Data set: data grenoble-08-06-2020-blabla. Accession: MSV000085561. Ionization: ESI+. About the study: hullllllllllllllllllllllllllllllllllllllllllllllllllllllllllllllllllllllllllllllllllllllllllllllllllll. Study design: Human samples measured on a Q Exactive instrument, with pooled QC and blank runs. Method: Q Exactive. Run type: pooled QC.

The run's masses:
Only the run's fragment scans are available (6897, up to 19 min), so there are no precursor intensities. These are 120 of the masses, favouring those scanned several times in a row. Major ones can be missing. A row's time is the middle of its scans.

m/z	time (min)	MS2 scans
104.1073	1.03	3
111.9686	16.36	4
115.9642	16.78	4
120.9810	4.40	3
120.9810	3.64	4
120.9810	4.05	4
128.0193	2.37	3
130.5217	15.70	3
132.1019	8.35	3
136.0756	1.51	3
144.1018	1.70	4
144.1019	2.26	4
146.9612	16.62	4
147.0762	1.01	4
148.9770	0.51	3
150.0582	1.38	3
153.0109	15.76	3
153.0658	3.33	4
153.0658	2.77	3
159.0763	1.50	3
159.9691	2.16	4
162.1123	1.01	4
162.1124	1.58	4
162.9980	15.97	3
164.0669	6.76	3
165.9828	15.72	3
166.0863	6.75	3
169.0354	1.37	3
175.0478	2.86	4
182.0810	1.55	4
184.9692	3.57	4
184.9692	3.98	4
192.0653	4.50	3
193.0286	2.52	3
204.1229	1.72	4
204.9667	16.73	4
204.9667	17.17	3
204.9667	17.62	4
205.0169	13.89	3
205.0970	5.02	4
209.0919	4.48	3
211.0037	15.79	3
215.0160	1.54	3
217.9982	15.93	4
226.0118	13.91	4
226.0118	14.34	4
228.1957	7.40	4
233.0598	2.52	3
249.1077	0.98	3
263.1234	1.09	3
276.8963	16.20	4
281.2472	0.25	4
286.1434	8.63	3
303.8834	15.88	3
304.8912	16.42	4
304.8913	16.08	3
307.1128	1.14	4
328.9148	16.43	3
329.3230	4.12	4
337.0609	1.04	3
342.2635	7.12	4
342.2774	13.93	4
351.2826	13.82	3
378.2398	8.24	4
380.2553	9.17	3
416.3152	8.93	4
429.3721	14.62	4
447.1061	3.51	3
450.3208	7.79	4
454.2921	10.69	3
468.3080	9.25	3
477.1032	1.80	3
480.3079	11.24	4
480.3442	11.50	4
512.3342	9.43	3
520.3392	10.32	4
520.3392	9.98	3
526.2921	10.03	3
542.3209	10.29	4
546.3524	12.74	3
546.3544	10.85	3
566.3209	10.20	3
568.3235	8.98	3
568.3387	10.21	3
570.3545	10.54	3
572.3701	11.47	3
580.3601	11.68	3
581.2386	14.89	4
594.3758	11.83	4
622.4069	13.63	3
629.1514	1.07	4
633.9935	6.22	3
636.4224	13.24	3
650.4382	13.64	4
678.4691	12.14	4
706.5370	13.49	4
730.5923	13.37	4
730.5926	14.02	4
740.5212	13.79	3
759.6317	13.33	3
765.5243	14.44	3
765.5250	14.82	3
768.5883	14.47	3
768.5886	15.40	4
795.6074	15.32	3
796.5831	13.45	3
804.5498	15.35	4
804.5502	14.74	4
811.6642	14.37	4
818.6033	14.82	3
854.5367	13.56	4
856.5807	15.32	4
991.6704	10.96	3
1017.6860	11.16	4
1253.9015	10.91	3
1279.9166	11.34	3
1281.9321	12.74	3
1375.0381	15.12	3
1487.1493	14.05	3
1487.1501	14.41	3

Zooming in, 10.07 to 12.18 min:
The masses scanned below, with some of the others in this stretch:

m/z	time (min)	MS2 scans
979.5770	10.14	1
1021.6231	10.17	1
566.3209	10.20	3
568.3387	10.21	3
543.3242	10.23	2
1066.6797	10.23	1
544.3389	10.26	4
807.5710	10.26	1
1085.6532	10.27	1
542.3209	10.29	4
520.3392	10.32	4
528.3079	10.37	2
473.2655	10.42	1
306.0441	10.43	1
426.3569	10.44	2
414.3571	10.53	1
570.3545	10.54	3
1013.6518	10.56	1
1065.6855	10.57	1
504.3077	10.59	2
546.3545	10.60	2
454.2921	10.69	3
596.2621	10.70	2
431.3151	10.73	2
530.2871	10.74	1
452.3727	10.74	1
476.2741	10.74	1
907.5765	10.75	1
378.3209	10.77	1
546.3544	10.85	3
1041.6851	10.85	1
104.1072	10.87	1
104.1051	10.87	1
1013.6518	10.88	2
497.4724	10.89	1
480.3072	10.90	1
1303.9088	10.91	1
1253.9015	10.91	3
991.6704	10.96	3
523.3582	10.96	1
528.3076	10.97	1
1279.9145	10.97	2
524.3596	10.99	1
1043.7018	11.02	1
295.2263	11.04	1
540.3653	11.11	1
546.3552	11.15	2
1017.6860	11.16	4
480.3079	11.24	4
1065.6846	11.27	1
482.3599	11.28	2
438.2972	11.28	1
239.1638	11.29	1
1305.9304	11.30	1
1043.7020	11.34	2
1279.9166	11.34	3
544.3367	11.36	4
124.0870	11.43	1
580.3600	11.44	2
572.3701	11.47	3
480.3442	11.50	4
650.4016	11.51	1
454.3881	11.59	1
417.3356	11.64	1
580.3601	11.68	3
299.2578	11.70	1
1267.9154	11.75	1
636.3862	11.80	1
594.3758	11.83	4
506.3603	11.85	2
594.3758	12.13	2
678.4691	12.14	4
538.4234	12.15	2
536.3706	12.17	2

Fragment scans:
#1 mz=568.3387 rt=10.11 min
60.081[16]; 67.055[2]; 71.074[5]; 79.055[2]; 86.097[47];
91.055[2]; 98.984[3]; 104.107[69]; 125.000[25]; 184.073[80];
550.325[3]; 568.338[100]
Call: Fragments are those of a lysophosphatidylcholine. Mass fits LPC 22:6, C30H50NO7P, as [M+H]+.
Assigned peaks:
568.338 = precursor
184.073 = C5H15NO4P+
125.000 = C2H6O4P+
104.107 = C5H14NO+
86.097 = C5H12N+
60.081 = C3H10N+

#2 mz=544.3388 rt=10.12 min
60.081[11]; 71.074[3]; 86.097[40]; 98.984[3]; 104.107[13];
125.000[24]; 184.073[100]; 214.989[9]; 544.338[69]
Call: [M+H]+ of LPC 20:4, C28H50NO7P (rule-based lipid annotation). Double-bond position and branching are not determined.
Assigned peaks:
544.338 = precursor
184.073 = C5H15NO4P+
125.000 = C2H6O4P+
104.107 = C5H14NO+
86.097 = C5H12N+
60.081 = C3H10N+

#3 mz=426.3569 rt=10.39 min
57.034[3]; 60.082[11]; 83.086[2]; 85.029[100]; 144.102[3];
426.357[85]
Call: The ion is C25H48NO4+. Estimated probability 1.00. Class: Fatty Acyls.
Assigned peaks:
426.357 = precursor
85.029 = C4H5O2+
60.082 = C3H10N+

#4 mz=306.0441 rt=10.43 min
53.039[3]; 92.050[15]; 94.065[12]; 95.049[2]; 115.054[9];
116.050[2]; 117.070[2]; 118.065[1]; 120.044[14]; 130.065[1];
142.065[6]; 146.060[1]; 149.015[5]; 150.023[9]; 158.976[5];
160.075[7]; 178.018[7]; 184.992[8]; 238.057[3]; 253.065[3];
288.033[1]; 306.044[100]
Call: Likely formula C16H13Cl2NO ([M+H]+, ion C16H14Cl2NO+). Estimated probability 0.98.
Assigned peaks:
306.044 = precursor
184.992 = C9H7Cl2+
178.018 = C10H7ClO+•
160.075 = C10H10NO+
158.976 = C7H5Cl2+
150.023 = C9H7Cl+•
149.015 = C9H6Cl+
146.060 = C9H8NO+
142.065 = C10H8N+
130.065 = C9H8N+
120.044 = C7H6NO+
118.065 = C8H8N+
117.070 = C9H9+
116.050 = C8H6N+
115.054 = C9H7+
95.049 = C6H7O+
94.065 = C6H8N+
92.050 = C6H6N+
53.039 = C4H5+

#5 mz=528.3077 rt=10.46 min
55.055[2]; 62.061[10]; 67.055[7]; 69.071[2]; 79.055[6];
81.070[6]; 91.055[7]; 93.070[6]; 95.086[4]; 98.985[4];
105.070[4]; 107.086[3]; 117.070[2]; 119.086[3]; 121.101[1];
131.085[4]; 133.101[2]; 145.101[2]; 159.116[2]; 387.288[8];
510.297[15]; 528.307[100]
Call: Lipid: LPE 22:5 (C27H46NO7P, [M+H]+). Double-bond position and branching are not determined.
Assigned peaks:
528.307 = precursor
159.116 = C12H15+
145.101 = C11H13+
133.101 = C10H13+
131.085 = C10H11+
121.101 = C9H13+
119.086 = C9H11+
117.070 = C9H9+
107.086 = C8H11+
105.070 = C8H9+
98.985 = H4O4P+
95.086 = C7H11+
93.070 = C7H9+
91.055 = C7H7+
81.070 = C6H9+
79.055 = C6H7+
69.071 = C5H9+
67.055 = C5H7+
62.061 = C2H8NO+
55.055 = C4H7+

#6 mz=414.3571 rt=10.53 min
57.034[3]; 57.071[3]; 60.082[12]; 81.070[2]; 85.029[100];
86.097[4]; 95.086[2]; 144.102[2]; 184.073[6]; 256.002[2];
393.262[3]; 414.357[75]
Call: Level 3: CAR 17:0 | C24H47NO4 | [M+H]+.
Assigned peaks:
414.357 = precursor
86.097 = C5H12N+
85.029 = C4H5O2+
60.082 = C3H10N+

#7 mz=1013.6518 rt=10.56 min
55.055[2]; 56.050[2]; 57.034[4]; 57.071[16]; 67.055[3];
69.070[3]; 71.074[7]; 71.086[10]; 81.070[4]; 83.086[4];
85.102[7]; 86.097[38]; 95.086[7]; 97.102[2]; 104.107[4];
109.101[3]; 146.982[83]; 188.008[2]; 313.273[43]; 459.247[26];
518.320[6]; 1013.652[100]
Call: The ion is C48H100N2NaO14P2+. Estimated probability 0.96.
Assigned peaks:
1013.652 = precursor
146.982 = C2H5NaO4P+
104.107 = C5H14NO+
95.086 = C7H11+
86.097 = C5H12N+
85.102 = C6H13+
83.086 = C6H11+
81.070 = C6H9+
71.086 = C5H11+
57.071 = C4H9+
57.034 = C3H5O+

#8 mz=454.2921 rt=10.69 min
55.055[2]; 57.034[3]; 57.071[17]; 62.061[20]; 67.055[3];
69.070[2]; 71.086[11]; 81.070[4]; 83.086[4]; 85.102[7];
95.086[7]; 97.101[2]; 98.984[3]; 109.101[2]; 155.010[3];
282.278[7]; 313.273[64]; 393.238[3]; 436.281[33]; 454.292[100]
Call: Fragments are those of a lysophosphatidylethanolamine. Mass fits LPE 16:0, C21H44NO7P, as [M+H]+.
Assigned peaks:
454.292 = precursor
155.010 = C3H8O5P+
98.984 = H4O4P+
95.086 = C7H11+
85.102 = C6H13+
83.086 = C6H11+
81.070 = C6H9+
71.086 = C5H11+
62.061 = C2H8NO+
57.071 = C4H9+
57.034 = C3H5O+

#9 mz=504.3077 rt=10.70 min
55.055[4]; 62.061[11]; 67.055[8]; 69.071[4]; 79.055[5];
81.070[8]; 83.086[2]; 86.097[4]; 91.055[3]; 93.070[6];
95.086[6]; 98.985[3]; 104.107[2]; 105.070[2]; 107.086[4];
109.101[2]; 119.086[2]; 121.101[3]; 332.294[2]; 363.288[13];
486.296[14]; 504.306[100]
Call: Formula only (level 4): ion C25H47NO7P+; adduct uncertain.
Assigned peaks:
504.306 = precursor
121.101 = C9H13+
119.086 = C9H11+
109.101 = C8H13+
107.086 = C8H11+
105.070 = C8H9+
104.107 = C5H14NO+
98.985 = H4O4P+
95.086 = C7H11+
93.070 = C7H9+
91.055 = C7H7+
86.097 = C5H12N+
83.086 = C6H11+
81.070 = C6H9+
79.055 = C6H7+
69.071 = C5H9+
67.055 = C5H7+
62.061 = C2H8NO+
55.055 = C4H7+

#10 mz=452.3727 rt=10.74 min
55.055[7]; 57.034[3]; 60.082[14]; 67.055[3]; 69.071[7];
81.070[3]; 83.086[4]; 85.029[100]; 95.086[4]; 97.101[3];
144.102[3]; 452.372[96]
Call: The ion is C27H50NO4+. Estimated probability 1.00. Class: Fatty Acyls.
Assigned peaks:
452.372 = precursor
85.029 = C4H5O2+
83.086 = C6H11+
69.071 = C5H9+
60.082 = C3H10N+
55.055 = C4H7+

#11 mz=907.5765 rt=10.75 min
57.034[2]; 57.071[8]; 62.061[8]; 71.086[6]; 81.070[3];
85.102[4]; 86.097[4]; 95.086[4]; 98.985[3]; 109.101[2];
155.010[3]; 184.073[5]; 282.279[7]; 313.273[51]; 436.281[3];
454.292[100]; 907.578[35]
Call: Elutes with scan 8, and the two masses fit one molecule, C21H44NO7P, as [M+H]+ there and [2M+H]+ here. The ion is then C42H89N2O14P2+.
Assigned peaks:
907.578 = precursor
282.279 = C18H36NO+
184.073 = C5H15NO4P+
71.086 = C5H11+
62.061 = C2H8NO+
57.071 = C4H9+

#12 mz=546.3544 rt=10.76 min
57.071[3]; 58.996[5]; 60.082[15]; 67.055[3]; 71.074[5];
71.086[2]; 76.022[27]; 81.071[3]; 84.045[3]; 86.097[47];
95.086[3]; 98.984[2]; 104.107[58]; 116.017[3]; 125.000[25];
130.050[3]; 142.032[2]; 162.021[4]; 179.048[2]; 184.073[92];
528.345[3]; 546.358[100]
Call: lysophosphatidylcholine; LPC 20:3; C28H52NO7P; [M+H]+.
Assigned peaks:
546.358 = precursor
184.073 = C5H15NO4P+
125.000 = C2H6O4P+
104.107 = C5H14NO+
86.097 = C5H12N+
60.082 = C3H10N+

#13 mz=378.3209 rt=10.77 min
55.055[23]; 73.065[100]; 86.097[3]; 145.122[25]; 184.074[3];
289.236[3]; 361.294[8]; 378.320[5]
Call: The ion is C20H44NO5+. Estimated probability 0.98.
Ranked candidates:
1,6,11,16,21-pentaoxacyclopentacosane, C1CCOCCCCOCCCCOCCCCOCCCCOC1 as [M+NH4]+ (49%)
4-[4-[4-[4-(4-aminobutoxy)butoxy]butoxy]butoxy]butan-1-ol, NCCCCOCCCCOCCCCOCCCCOCCCCO as [M+H]+ (6%)
something else (45%)
Assigned peaks:
378.320 = precursor
145.122 = C8H17O2+
73.065 = C4H9O+
55.055 = C4H7+

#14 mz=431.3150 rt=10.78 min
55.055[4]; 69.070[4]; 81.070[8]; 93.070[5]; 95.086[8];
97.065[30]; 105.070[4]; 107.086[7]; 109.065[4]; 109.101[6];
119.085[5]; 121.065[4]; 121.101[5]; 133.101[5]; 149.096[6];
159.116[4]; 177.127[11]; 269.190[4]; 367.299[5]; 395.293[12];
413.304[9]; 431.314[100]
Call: C27H42O4, seen as [M+H]+; assigned to CC(CCCC(C)C1CCC2C3C(O)CC4=CC(=O)CCC4(C)C3CCC12C)C(=O)O. Estimated probability 0.94. Class: Steroids and steroid derivatives.
Ranked candidates for C27H42O4 [M+H]+:
CC(CCCC(C)C1CCC2C3C(O)CC4=CC(=O)CCC4(C)C3CCC12C)C(=O)O (94%)
something else (6%)
Assigned peaks:
431.314 = precursor
269.190 = C19H25O+
177.127 = C12H17O+
159.116 = C12H15+
149.096 = C10H13O+
133.101 = C10H13+
121.101 = C9H13+
121.065 = C8H9O+
119.085 = C9H11+
109.101 = C8H13+
109.065 = C7H9O+
107.086 = C8H11+
105.070 = C8H9+
97.065 = C6H9O+
95.086 = C7H11+
93.070 = C7H9+
81.070 = C6H9+
69.070 = C5H9+
55.055 = C4H7+

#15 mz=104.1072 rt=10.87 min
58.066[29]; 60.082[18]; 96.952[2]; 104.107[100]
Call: The ion is C5H14NO+. Estimated probability 1.00. Class: Organonitrogen compounds. Possibly formed in the source.
Assigned peaks:
104.107 = precursor
60.082 = C3H10N+
58.066 = C3H8N+

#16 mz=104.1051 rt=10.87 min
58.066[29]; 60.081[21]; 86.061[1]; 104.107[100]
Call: The ion is C5H14NO+. Estimated probability 0.92.
Assigned peaks:
104.107 = precursor
60.081 = C3H10N+
58.066 = C3H8N+

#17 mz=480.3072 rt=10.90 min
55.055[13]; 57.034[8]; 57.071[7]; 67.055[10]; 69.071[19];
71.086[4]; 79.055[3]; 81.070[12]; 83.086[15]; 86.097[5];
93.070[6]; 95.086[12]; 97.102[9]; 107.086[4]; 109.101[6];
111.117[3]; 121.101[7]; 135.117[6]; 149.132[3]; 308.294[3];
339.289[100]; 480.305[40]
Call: lysophosphatidylethanolamine; LPE 18:1; C23H46NO7P; [M+H]+.
Assigned peaks:
480.305 = precursor
135.117 = C10H15+
121.101 = C9H13+
109.101 = C8H13+
107.086 = C8H11+
97.102 = C7H13+
95.086 = C7H11+
93.070 = C7H9+
83.086 = C6H11+
81.070 = C6H9+
71.086 = C5H11+
69.071 = C5H9+
67.055 = C5H7+
57.071 = C4H9+
57.034 = C3H5O+
55.055 = C4H7+

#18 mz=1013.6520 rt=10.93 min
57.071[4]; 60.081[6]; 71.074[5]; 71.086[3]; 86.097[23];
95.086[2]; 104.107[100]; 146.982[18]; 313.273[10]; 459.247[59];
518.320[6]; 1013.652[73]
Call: The ion is C48H100N2NaO14P2+. Estimated probability 0.99.
Assigned peaks:
1013.652 = precursor
146.982 = C2H5NaO4P+
104.107 = C5H14NO+
86.097 = C5H12N+
60.081 = C3H10N+

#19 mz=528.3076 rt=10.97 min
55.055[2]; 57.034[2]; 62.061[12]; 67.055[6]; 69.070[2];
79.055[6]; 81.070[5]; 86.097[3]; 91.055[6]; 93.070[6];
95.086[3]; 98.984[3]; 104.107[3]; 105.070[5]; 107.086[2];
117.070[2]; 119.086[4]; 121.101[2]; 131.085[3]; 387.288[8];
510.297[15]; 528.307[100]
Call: Level 3: LPE 22:5 | C27H46NO7P | [M+H]+. The chain is known only by its carbons and double bonds.
Assigned peaks:
528.307 = precursor
131.085 = C10H11+
121.101 = C9H13+
119.086 = C9H11+
117.070 = C9H9+
107.086 = C8H11+
105.070 = C8H9+
98.984 = H4O4P+
95.086 = C7H11+
93.070 = C7H9+
91.055 = C7H7+
81.070 = C6H9+
79.055 = C6H7+
69.070 = C5H9+
67.055 = C5H7+
62.061 = C2H8NO+
57.034 = C3H5O+
55.055 = C4H7+

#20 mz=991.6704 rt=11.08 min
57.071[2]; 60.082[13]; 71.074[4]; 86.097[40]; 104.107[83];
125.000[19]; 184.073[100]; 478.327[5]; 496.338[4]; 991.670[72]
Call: The ion is C48H101N2O14P2+. Estimated probability 0.98. Class: Glycerophospholipids.
Assigned peaks:
991.670 = precursor
184.073 = C5H15NO4P+
125.000 = C2H6O4P+
104.107 = C5H14NO+
86.097 = C5H12N+
60.082 = C3H10N+

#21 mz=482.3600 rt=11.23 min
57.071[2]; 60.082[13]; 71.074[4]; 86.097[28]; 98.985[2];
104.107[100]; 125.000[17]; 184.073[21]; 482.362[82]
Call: Lipid LPC O-16:0 (C24H52NO6P, [M+H]+), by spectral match. The spectrum gives chain length, not branching or attachment site.
Assigned peaks:
482.362 = precursor
184.073 = C5H15NO4P+
125.000 = C2H6O4P+
104.107 = C5H14NO+
86.097 = C5H12N+
60.082 = C3H10N+
57.071 = C4H9+

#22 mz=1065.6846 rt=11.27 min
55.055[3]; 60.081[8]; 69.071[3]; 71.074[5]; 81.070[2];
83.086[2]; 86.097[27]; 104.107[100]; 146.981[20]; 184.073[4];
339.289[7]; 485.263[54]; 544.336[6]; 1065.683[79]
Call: The ion is C52H104N2NaO14P2+. Estimated probability 0.99.
Assigned peaks:
1065.683 = precursor
339.289 = C19H40NaO3+
146.981 = C2H5NaO4P+
104.107 = C5H14NO+
86.097 = C5H12N+
60.081 = C3H10N+

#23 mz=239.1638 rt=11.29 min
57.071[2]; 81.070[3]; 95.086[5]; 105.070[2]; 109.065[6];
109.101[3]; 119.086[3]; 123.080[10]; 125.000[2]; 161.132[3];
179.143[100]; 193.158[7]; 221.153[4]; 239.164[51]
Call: Likely formula C14H22O3 ([M+H]+, ion C14H23O3+). Estimated probability 0.99.
Assigned peaks:
239.164 = precursor
221.153 = C14H21O2+
193.158 = C13H21O+
179.143 = C12H19O+
123.080 = C8H11O+
109.065 = C7H9O+
95.086 = C7H11+

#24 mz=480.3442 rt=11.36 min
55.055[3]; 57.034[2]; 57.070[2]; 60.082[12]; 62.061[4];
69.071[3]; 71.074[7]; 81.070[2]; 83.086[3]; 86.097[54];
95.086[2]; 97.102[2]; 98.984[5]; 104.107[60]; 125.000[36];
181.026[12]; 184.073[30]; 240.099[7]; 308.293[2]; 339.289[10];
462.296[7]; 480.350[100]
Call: C24H50NO6P, seen as [M+H]+: LPC O-16:1.
Assigned peaks:
480.350 = precursor
240.099 = C8H19NO5P+
184.073 = C5H15NO4P+
181.026 = C5H10O5P+
125.000 = C2H6O4P+
104.107 = C5H14NO+
97.102 = C7H13+
86.097 = C5H12N+
81.070 = C6H9+
69.071 = C5H9+
60.082 = C3H10N+
57.034 = C3H5O+

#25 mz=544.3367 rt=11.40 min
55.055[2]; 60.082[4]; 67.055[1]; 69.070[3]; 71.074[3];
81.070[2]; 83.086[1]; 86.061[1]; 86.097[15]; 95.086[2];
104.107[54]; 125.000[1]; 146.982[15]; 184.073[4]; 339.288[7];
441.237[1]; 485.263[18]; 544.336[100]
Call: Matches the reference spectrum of LPC 18:1: C26H52NO7P, ion [M+Na]+. Double-bond position and branching are not determined.
Assigned peaks:
544.336 = precursor
441.237 = C21H39NaO6P+
339.288 = C19H40NaO3+
146.982 = C2H5NaO4P+
104.107 = C5H14NO+
95.086 = C7H11+
86.097 = C5H12N+
83.086 = C6H11+
81.070 = C6H9+

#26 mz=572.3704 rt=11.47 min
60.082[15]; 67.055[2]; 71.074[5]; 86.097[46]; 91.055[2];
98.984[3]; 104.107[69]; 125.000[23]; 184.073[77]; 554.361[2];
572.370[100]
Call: lysophosphatidylcholine; LPC 22:4; C30H54NO7P; [M+H]+.
Assigned peaks:
572.370 = precursor
184.073 = C5H15NO4P+
125.000 = C2H6O4P+
104.107 = C5H14NO+
86.097 = C5H12N+
60.082 = C3H10N+

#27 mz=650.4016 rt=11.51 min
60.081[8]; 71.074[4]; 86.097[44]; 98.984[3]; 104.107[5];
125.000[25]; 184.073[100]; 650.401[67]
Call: Lipid PC 24:2;O2 (C32H61NO10P, [M]+); chains and positions are not fixed. Estimated probability 0.95.
Assigned peaks:
650.401 = precursor
184.073 = C5H15NO4P+
125.000 = C2H6O4P+
104.107 = C5H14NO+
86.097 = C5H12N+
60.081 = C3H10N+

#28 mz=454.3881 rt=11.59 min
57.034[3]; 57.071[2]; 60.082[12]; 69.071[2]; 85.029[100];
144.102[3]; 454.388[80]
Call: The ion is C27H52NO4+. Estimated probability 1.00. Class: Fatty Acyls.
Assigned peaks:
454.388 = precursor
85.029 = C4H5O2+
60.082 = C3H10N+

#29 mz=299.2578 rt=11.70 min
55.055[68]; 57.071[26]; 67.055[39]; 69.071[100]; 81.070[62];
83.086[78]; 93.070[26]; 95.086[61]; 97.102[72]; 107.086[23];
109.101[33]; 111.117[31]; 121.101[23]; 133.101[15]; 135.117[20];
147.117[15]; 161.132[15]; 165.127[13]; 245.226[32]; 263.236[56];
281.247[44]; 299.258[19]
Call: The ion is C18H35O3+. Estimated probability 1.00.
Assigned peaks:
299.258 = precursor
281.247 = C18H33O2+
161.132 = C12H17+
147.117 = C11H15+
135.117 = C10H15+
133.101 = C10H13+
121.101 = C9H13+
111.117 = C8H15+
109.101 = C8H13+
107.086 = C8H11+
97.102 = C7H13+
95.086 = C7H11+
93.070 = C7H9+
83.086 = C6H11+
81.070 = C6H9+
69.071 = C5H9+
67.055 = C5H7+
57.071 = C4H9+
55.055 = C4H7+

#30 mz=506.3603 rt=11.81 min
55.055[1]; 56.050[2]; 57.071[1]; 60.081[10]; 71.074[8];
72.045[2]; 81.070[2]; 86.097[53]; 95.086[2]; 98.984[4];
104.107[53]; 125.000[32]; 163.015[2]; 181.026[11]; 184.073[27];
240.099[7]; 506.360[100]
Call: Likely formula C26H52NO6P ([M+H]+, ion C26H53NO6P+). Estimated probability 0.94. Class: Glycerophospholipids.
Assigned peaks:
506.360 = precursor
184.073 = C5H15NO4P+
181.026 = C5H10O5P+
125.000 = C2H6O4P+
104.107 = C5H14NO+
98.984 = H4O4P+
86.097 = C5H12N+
60.081 = C3H10N+

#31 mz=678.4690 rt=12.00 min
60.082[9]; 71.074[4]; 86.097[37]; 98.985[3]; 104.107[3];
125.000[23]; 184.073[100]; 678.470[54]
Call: The ion is C35H69NO9P+. Estimated probability 0.98. Class: Glycerophospholipids.
Assigned peaks:
678.470 = precursor
184.073 = C5H15NO4P+
125.000 = C2H6O4P+
86.097 = C5H12N+
60.082 = C3H10N+

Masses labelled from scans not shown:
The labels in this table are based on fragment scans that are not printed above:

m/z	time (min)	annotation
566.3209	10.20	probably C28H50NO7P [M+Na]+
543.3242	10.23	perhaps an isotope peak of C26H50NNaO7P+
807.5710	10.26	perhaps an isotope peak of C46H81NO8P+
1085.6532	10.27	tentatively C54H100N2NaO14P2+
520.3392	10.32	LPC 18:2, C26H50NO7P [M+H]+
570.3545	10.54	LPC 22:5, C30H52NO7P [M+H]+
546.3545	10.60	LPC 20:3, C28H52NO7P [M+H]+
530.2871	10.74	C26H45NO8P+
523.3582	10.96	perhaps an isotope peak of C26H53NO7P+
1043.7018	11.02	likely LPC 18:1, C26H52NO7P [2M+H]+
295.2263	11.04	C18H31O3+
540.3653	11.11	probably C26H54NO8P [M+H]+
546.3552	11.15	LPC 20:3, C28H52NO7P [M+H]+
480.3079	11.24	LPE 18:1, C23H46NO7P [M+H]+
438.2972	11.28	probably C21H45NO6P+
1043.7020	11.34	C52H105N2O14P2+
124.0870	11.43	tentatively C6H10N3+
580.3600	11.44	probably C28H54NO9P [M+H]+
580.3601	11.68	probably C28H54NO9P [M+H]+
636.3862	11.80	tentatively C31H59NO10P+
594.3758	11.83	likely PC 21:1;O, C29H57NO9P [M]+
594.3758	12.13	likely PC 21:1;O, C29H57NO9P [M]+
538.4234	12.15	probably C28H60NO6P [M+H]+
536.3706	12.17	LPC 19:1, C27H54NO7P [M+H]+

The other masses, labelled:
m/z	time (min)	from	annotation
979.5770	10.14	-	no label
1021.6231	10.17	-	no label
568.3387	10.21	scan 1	LPC 22:6, C30H50NO7P [M+H]+
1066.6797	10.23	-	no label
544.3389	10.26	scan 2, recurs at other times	LPC 20:4, C28H50NO7P [M+H]+ (perhaps background, or a peak's tail)
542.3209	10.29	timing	probably [M+Na]+ of the molecule that gives 520.3392 (LPC 18:2)
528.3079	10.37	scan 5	LPE 22:5, C27H46NO7P [M+H]+
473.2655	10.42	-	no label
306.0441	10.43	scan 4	probably C16H13Cl2NO [M+H]+
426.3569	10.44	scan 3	C25H48NO4+
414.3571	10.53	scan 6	CAR 17:0, C24H47NO4 [M+H]+
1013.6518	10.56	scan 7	C48H100N2NaO14P2+
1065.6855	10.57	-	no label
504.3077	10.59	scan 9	C25H47NO7P+
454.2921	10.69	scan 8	LPE 16:0, C21H44NO7P [M+H]+
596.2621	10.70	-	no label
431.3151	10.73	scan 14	CC(CCCC(C)C1CCC2C3C(O)CC4=CC(=O)CCC4(C)C3CCC12C)C(=O)O, C27H42O4 [M+H]+
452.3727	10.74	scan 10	C27H50NO4+
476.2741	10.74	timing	probably [M+Na]+ of the molecule that gives 454.2921 (LPE 16:0)
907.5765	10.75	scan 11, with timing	probably [2M+H]+ of the molecule that gives 454.2921 (LPE 16:0)
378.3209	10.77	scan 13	C20H44NO5+
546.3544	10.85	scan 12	LPC 20:3, C28H52NO7P [M+H]+
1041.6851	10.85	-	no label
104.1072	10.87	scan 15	C5H14NO+
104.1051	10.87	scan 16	C5H14NO+
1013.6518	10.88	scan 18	C48H100N2NaO14P2+
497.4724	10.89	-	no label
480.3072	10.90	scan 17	LPE 18:1, C23H46NO7P [M+H]+
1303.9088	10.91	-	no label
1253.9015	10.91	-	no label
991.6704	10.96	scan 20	C48H101N2O14P2+
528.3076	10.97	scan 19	LPE 22:5, C27H46NO7P [M+H]+
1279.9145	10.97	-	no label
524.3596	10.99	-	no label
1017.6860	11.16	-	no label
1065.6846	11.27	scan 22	C52H104N2NaO14P2+
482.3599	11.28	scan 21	putatively LPC O-16:0, C24H52NO6P [M+H]+
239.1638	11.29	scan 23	probably C14H22O3 [M+H]+
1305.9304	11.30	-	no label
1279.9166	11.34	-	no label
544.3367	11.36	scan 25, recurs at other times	putatively LPC 18:1, C26H52NO7P [M+Na]+ (perhaps background, or a peak's tail)
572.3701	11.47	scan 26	LPC 22:4, C30H54NO7P [M+H]+
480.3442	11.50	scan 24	putatively LPC O-16:1, C24H50NO6P [M+H]+
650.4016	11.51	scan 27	PC 24:2;O2, C32H61NO10P [M]+
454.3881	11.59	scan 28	C27H52NO4+
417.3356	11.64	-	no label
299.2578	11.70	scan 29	C18H35O3+
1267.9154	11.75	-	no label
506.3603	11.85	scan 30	probably C26H52NO6P [M+H]+
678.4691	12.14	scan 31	C35H69NO9P+

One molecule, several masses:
- At 10.32 min, 2 masses probably come from one molecule, LPC 18:2 (C26H50NO7P): 520.3392 [M+H]+ and 542.3209 [M+Na]+.
- At 10.69 min, 3 masses probably come from one molecule, LPE 16:0 (C21H44NO7P): 454.2921 [M+H]+, 476.2741 [M+Na]+ and 907.5765 [2M+H]+.